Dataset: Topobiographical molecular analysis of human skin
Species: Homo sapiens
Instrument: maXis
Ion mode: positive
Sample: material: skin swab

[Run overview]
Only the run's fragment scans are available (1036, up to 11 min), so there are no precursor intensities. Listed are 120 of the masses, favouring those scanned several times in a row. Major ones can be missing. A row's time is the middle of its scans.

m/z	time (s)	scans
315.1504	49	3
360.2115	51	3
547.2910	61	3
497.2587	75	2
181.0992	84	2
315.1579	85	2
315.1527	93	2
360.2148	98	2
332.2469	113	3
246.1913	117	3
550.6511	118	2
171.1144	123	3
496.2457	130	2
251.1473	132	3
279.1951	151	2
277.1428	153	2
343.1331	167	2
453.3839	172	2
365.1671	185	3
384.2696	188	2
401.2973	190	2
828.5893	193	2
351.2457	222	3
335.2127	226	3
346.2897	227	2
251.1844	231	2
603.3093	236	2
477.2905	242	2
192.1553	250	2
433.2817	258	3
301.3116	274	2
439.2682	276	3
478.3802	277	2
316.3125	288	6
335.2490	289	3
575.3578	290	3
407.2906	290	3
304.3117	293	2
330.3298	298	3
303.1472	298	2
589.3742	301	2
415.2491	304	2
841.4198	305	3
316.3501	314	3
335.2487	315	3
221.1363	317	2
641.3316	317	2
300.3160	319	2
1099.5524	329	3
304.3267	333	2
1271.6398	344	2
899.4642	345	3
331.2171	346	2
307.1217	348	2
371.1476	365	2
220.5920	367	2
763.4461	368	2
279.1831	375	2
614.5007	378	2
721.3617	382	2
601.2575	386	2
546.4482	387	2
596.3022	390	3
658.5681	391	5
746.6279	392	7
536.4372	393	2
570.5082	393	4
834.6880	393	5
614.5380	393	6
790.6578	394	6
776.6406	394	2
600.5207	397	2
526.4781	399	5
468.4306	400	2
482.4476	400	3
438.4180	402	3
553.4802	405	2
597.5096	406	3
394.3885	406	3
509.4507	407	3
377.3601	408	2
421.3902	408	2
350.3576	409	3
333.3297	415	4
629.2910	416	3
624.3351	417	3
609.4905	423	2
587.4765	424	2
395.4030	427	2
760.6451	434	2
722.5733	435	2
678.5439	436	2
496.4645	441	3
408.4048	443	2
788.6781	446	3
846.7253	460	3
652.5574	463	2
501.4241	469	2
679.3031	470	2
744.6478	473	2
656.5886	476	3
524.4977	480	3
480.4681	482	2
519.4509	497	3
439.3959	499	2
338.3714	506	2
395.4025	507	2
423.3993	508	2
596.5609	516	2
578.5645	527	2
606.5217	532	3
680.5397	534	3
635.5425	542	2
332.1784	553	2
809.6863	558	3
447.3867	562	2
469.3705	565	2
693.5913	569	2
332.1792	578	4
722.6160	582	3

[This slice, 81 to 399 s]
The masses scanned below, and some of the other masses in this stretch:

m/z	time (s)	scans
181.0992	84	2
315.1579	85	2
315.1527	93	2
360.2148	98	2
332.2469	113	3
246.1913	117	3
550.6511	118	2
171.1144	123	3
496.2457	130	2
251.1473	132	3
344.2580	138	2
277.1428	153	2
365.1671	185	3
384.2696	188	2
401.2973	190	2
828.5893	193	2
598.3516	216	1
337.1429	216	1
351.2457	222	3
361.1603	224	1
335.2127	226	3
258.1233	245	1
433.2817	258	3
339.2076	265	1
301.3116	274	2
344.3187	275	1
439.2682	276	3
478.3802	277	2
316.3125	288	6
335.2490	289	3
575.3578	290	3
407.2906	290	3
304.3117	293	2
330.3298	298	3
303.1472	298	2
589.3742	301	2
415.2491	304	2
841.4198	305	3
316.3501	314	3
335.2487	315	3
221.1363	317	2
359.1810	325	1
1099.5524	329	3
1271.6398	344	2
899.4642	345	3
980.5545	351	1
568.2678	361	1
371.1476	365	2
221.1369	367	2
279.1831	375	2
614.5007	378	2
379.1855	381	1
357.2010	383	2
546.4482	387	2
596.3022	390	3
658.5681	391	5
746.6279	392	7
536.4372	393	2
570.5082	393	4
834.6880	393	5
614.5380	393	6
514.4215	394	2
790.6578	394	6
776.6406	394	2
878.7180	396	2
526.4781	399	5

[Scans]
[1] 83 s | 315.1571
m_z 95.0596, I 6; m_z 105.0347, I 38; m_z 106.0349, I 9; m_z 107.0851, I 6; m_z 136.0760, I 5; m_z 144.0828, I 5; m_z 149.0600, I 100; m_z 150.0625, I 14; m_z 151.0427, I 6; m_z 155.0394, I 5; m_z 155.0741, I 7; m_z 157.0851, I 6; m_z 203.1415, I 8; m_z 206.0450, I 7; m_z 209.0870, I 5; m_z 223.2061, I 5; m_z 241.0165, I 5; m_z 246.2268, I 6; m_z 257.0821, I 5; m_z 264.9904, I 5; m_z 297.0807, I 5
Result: Tentative composition C19H23O4+. This scan alone may not settle the call.
Peaks: 257.0821 C15H13O4+ (C4H10 lost); 203.1415 C14H19O+; 157.0851 C8H13O3+; 149.0600 C9H9O2+; 107.0851 C8H11+; 105.0347 C7H5O+
Candidates for C19H22O4 [M+H]+, with the chance of each: 8% 2-(4-butoxyphenoxy)ethyl benzoate, CCCCOc1ccc(OCCOC(=O)c2ccccc2)cc1; 3% 2-[1-(4-ethylphenoxy)ethoxy]ethyl benzoate, CCc1ccc(OC(C)OCCOC(=O)c2ccccc2)cc1; 3% 2-[2-(1-phenylethoxy)ethoxy]ethyl benzoate, CC(OCCOCCOC(=O)c1ccccc1)c1ccccc1; 86% not listed

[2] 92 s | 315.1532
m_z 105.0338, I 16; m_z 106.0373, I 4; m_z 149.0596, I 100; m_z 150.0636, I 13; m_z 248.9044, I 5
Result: Tentative composition C17H24NaO4+.
Peaks: 149.0596 C9H9O2+; 105.0338 C7H5O+
Candidates for C17H24O4 [M+Na]+, with the chance of each: 19% 2-octanoyloxyethyl benzoate, CCCCCCCC(=O)OCCOC(=O)c1ccccc1; 5% 2-(2-ethylhexanoyloxy)ethyl benzoate, CCCCC(CC)C(=O)OCCOC(=O)c1ccccc1; 76% not listed

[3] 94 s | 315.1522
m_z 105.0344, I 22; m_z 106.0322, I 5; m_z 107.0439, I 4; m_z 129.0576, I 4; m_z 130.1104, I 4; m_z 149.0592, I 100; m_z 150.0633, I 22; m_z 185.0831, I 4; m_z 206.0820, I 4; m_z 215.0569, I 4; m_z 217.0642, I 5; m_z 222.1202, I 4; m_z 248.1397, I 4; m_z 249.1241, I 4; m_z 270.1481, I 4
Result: Tentative composition C17H24NaO4+.
Peaks: 149.0592 C9H9O2+; 105.0344 C7H5O+
Candidates for C17H24O4 [M+Na]+, with the chance of each: 19% 2-octanoyloxyethyl benzoate, CCCCCCCC(=O)OCCOC(=O)c1ccccc1; 5% 2-(2-ethylhexanoyloxy)ethyl benzoate, CCCCC(CC)C(=O)OCCOC(=O)c1ccccc1; 76% not listed

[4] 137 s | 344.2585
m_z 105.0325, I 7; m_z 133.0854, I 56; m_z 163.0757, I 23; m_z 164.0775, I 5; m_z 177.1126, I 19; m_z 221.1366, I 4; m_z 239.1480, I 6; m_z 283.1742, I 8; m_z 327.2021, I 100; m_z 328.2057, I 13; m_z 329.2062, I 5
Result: Tentative composition C22H34NO2+. This scan alone may not settle the call. Some main peaks are unassigned, so the spectrum may be mixed.

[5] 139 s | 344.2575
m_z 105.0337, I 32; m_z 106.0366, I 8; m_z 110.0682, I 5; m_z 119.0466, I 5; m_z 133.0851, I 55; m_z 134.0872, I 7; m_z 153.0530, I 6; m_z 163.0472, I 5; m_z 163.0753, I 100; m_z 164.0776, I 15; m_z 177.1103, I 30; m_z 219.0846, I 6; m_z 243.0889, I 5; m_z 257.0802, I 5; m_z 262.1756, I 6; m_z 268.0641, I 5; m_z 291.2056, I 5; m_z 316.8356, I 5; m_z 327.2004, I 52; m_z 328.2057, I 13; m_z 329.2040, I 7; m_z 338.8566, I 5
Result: Tentative composition C22H34NO2+. This scan alone may not settle the call. Some main peaks are unassigned, so the spectrum may be mixed.

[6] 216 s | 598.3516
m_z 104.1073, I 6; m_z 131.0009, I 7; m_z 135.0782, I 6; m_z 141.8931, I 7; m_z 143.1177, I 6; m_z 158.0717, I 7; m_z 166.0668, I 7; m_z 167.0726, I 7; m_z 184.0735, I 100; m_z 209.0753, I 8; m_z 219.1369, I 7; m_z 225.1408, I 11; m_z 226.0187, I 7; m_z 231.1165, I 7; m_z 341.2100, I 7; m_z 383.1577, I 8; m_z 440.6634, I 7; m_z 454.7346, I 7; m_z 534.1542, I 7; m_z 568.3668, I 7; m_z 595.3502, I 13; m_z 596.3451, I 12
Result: Tentative composition C31H53NO8P+.
Peaks: 383.1577 C19H28O6P+; 231.1165 C18H15+; 219.1369 C14H19O2+; 135.0782 C9H11O+; 104.1073 C5H14NO+

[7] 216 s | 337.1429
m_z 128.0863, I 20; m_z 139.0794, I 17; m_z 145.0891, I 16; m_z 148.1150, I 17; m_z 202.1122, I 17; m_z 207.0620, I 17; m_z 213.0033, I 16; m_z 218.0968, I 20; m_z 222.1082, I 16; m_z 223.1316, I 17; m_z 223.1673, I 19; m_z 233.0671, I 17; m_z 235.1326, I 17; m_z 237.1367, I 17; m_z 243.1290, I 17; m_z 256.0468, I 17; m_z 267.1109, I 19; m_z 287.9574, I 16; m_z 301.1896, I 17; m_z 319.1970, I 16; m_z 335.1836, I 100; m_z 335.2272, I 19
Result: Tentative composition C19H22NaO4+. Another ion of the same compound would help confirm this.

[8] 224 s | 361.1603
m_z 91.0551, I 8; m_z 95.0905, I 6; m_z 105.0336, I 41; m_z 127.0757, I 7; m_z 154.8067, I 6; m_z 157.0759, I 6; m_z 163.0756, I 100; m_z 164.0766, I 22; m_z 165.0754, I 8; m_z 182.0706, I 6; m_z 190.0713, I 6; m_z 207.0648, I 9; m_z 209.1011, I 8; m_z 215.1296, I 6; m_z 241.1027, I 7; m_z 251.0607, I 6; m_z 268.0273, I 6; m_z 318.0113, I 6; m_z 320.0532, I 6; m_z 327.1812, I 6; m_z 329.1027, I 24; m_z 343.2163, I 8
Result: Tentative composition C20H25O6+. This scan alone may not settle the call.
Peaks: 241.1027 C19H13+; 209.1011 C8H17O6+; 207.0648 C11H11O4+; 165.0754 C6H13O5+; 163.0756 C10H11O2+; 127.0757 C7H11O2+; 105.0336 C7H5O+; 91.0551 C7H7+

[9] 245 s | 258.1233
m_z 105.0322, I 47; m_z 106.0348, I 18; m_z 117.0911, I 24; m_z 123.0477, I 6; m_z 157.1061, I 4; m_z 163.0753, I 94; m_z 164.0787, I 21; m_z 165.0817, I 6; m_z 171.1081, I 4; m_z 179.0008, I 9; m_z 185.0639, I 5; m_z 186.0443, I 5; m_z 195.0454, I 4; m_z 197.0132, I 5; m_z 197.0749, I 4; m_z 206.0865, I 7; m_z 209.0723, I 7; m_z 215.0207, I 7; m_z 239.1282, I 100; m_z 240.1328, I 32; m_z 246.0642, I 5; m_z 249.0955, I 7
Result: Tentative composition C14H16N3O2+.

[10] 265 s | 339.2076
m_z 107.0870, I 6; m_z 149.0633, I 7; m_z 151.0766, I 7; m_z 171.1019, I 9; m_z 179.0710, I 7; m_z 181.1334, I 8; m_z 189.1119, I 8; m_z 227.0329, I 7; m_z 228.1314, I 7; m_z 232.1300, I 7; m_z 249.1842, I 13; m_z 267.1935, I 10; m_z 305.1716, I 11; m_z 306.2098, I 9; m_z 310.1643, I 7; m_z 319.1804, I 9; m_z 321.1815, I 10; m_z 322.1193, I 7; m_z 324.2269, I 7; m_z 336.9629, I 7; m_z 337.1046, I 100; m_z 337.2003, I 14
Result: Tentative composition C21H27N2O2+. Some main peaks are unassigned, so the spectrum may be mixed.

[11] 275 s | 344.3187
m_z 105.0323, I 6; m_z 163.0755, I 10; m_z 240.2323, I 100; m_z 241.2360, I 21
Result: Tentative composition C20H42NO3+. This scan alone may not settle the call.
Peaks: 240.2323 C15H30NO+

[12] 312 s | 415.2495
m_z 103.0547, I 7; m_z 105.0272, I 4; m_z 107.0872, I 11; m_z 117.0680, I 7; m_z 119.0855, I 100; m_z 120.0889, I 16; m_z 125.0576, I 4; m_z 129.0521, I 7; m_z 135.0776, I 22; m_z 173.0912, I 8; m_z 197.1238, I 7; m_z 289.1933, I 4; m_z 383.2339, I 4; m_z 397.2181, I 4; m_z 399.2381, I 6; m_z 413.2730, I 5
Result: Tentative composition C26H31N4O+.
Peaks: 289.1933 C22H25+; 119.0855 C9H11+; 117.0680 C9H9+; 103.0547 C8H7+

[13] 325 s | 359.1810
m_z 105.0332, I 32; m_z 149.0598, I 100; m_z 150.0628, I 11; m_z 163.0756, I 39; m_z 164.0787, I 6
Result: Tentative composition C21H27O5+. This scan alone may not settle the call.
Peaks: 163.0756 C10H11O2+; 149.0598 C9H9O2+; 105.0332 C7H5O+

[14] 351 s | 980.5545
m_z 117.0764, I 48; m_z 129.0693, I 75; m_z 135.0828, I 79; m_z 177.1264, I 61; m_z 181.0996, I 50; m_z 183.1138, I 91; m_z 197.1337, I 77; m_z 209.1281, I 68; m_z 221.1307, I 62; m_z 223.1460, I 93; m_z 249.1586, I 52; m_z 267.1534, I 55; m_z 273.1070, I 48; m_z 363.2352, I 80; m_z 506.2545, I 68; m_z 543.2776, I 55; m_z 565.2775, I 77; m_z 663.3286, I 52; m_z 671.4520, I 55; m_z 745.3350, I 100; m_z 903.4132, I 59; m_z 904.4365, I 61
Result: C51H82NO17+; most likely C51H81NO17 as [M+H]+. No structure assigned.
Peaks: 663.3286 C35H51O12+; 565.2775 C26H45O13+; 543.2776 C27H43O11+; 363.2352 C18H35O7+; 223.1460 C17H19+; 221.1307 C17H17+; 197.1337 C15H17+; 183.1138 C14H15+; 181.0996 C14H13+; 177.1264 C12H17O+; 129.0693 C10H9+
Candidates, with the chance of each: 38% CCCCOC(=O)C1C(O)CC2(O)CC(O)CC(O)C(O)CCC(O)CC(O)CC(=O)OC(C)C(C)C(O)C(C)C=CC=CC=CC=CC=CC=CC=CC(OC3OC(C)C(O)C(N)C3O)CC1O2 as [M+H]+; 10% CCCCOC(=O)C1C(O)CC2OC1CC(OC1OC(C)C(O)C(N)C1O)C=CC=CC=CC=CC=CC=CC=CC(C)C(O)C(C)C(C)OC(=O)CC(O)CC(O)CCC(O)C(O)CC(O)C2O as [M+H]+; 4% C=CCOC(=O)C1C(O)CC2(O)CC(O)CC(O)C(O)CCC(O)CC(O)CC(=O)OC(C)C(C)C(O)C(C)C=CC=CC=CC=CC=CC=CC=CC(OC3OC(C)C(O)C(C)C3O)CC1O2 as [M+NH4]+; 48% not listed

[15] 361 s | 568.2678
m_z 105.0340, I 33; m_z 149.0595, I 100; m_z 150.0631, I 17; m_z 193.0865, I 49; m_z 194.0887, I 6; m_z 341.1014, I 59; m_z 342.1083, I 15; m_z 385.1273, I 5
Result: Tentative composition C28H42NO11+.
Peaks: 193.0865 C11H13O3+; 149.0595 C9H9O2+; 105.0340 C7H5O+

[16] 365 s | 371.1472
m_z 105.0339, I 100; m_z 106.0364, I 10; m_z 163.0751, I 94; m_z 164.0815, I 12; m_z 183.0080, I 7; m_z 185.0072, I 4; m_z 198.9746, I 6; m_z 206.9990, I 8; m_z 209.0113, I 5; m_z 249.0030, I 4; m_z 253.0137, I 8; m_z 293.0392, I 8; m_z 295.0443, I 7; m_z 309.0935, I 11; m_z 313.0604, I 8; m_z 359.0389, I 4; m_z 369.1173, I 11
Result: Tentative composition C21H23O6+. This scan alone may not settle the call.
Peaks: 185.0072 C7H5O6+; 163.0751 C10H11O2+; 105.0339 C7H5O+

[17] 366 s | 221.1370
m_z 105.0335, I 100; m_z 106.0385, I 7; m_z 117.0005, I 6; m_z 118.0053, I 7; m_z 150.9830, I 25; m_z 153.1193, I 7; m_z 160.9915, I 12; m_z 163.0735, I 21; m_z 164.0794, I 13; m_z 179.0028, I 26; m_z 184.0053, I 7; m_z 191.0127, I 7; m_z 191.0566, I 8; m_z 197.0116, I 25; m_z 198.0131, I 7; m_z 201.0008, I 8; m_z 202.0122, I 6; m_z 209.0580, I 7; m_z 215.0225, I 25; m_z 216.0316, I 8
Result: Tentative composition C10H21O5+. May be an in-source fragment. Some main peaks are unassigned, so the spectrum may be mixed.

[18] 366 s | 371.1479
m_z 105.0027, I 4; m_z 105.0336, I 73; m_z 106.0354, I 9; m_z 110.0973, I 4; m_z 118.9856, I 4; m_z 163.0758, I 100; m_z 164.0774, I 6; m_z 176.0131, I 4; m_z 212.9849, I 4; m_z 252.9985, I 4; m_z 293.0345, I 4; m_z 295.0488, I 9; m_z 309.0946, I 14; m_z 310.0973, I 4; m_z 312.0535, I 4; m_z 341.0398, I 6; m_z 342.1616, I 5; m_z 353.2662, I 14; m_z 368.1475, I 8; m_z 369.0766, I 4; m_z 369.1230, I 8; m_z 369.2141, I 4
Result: Tentative composition C21H23O6+. This scan alone may not settle the call.
Peaks: 163.0758 C10H11O2+; 105.0336 C7H5O+

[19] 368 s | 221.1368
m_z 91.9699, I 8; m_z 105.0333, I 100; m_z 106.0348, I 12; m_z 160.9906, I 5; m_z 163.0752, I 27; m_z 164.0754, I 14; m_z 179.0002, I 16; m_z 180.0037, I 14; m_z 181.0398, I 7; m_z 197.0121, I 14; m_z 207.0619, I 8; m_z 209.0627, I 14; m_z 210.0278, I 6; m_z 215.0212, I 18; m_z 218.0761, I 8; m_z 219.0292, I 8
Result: Tentative composition C10H21O5+. May be an in-source fragment. Some main peaks are unassigned, so the spectrum may be mixed.

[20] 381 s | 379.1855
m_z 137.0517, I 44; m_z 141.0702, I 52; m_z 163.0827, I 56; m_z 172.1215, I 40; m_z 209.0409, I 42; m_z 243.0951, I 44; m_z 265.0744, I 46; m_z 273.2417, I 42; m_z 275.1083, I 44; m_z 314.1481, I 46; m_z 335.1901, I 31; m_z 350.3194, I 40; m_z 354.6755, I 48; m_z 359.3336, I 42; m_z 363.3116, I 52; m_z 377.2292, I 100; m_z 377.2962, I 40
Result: Ion formula C22H28NaO4+; adduct and structure open. Another ion of the same compound would help confirm this.

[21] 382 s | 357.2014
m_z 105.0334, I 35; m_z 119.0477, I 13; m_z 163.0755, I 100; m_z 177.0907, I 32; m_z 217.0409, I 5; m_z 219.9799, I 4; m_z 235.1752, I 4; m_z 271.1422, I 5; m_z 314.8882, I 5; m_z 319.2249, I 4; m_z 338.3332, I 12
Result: C22H29O4+; most likely C22H28O4 as [M+H]+. No structure assigned.
Peaks: 177.0907 C11H13O2+; 163.0755 C10H11O2+; 119.0477 C8H7O+; 105.0334 C7H5O+

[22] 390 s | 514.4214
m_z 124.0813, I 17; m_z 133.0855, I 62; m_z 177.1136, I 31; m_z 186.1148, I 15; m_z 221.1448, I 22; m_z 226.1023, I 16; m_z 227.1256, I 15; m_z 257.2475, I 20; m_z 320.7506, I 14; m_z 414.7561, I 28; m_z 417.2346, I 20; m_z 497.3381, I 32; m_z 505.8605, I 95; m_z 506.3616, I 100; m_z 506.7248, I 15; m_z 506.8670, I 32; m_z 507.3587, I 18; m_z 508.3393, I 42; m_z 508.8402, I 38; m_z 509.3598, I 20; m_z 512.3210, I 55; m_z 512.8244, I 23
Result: Tentative composition C26H58NO8+. The selected precursor is its M+2 isotope peak.

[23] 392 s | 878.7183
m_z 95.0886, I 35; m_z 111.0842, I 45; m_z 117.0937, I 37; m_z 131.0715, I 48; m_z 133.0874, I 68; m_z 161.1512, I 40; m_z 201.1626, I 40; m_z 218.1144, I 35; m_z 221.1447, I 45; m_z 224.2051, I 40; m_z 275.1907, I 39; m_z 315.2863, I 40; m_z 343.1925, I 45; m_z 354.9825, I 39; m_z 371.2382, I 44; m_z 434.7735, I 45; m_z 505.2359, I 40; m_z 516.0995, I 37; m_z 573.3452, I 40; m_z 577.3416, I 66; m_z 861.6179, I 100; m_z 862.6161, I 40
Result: Tentative composition C56H96NO6+. This scan alone may not settle the call.

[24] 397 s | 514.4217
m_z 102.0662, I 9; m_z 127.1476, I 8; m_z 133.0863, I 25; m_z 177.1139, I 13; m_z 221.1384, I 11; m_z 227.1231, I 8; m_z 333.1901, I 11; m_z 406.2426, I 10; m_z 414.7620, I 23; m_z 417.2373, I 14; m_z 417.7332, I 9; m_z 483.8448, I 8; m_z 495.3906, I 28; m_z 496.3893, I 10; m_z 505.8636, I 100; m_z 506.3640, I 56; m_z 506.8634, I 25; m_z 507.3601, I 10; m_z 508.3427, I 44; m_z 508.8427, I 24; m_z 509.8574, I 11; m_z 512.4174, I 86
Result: Tentative composition C26H58NO8+. The selected precursor is its M+2 isotope peak.

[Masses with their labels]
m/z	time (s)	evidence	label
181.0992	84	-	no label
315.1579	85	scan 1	tentatively C19H23O4+
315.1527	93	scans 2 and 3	tentatively C17H24NaO4+
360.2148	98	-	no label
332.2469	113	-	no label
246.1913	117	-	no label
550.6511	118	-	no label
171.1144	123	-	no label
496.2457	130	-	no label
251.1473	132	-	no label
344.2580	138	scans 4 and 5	tentatively C22H34NO2+ (the spectrum may be mixed)
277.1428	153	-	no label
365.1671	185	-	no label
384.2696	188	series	probably an ethoxylated polymer, in a series 44.026 Da apart in neutral mass
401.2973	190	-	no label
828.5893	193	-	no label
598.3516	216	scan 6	tentatively C31H53NO8P+
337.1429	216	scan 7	tentatively C19H22NaO4+
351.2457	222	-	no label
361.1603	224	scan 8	tentatively C20H25O6+
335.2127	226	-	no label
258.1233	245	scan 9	tentatively C14H16N3O2+
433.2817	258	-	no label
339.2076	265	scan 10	tentatively C21H27N2O2+ (the spectrum may be mixed)
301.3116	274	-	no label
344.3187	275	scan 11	tentatively C20H42NO3+
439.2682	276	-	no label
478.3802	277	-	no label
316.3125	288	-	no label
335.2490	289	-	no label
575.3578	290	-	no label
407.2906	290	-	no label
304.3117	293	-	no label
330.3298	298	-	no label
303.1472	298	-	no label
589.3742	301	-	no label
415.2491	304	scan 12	tentatively C26H31N4O+
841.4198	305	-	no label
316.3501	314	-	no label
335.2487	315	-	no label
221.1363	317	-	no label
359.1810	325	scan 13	tentatively C21H27O5+
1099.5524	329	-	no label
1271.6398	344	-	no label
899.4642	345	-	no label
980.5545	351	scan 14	probably C51H81NO17 [M+H]+
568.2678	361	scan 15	tentatively C28H42NO11+
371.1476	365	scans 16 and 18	tentatively C21H23O6+
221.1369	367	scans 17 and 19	tentatively C10H21O5+ (the spectrum may be mixed)
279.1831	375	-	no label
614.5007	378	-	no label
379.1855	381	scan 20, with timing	probably [M+Na]+ of the molecule that gives 357.2010 (C22H28O4)
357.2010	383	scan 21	probably C22H28O4 [M+H]+
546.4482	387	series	probably an ethoxylated polymer, in a series 44.026 Da apart in neutral mass
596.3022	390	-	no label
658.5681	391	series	probably an ethoxylated polymer, in a series 44.026 Da apart in neutral mass
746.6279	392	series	probably an ethoxylated polymer, in a series 44.026 Da apart in neutral mass
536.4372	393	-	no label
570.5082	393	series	probably an ethoxylated polymer, in a series 44.026 Da apart in neutral mass
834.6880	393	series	probably an ethoxylated polymer, in a series 44.026 Da apart in neutral mass
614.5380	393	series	probably an ethoxylated polymer, in a series 44.026 Da apart in neutral mass
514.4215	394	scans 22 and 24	perhaps an isotope peak of C26H58NO8+
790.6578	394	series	probably an ethoxylated polymer, in a series 44.026 Da apart in neutral mass
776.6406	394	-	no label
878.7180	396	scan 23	tentatively C56H96NO6+
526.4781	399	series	probably an ethoxylated polymer, in a series 44.026 Da apart in neutral mass

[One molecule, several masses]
- At 383 s, 2 masses probably come from one molecule, C22H28O4: 357.2010 [M+H]+ and 379.1855 [M+Na]+.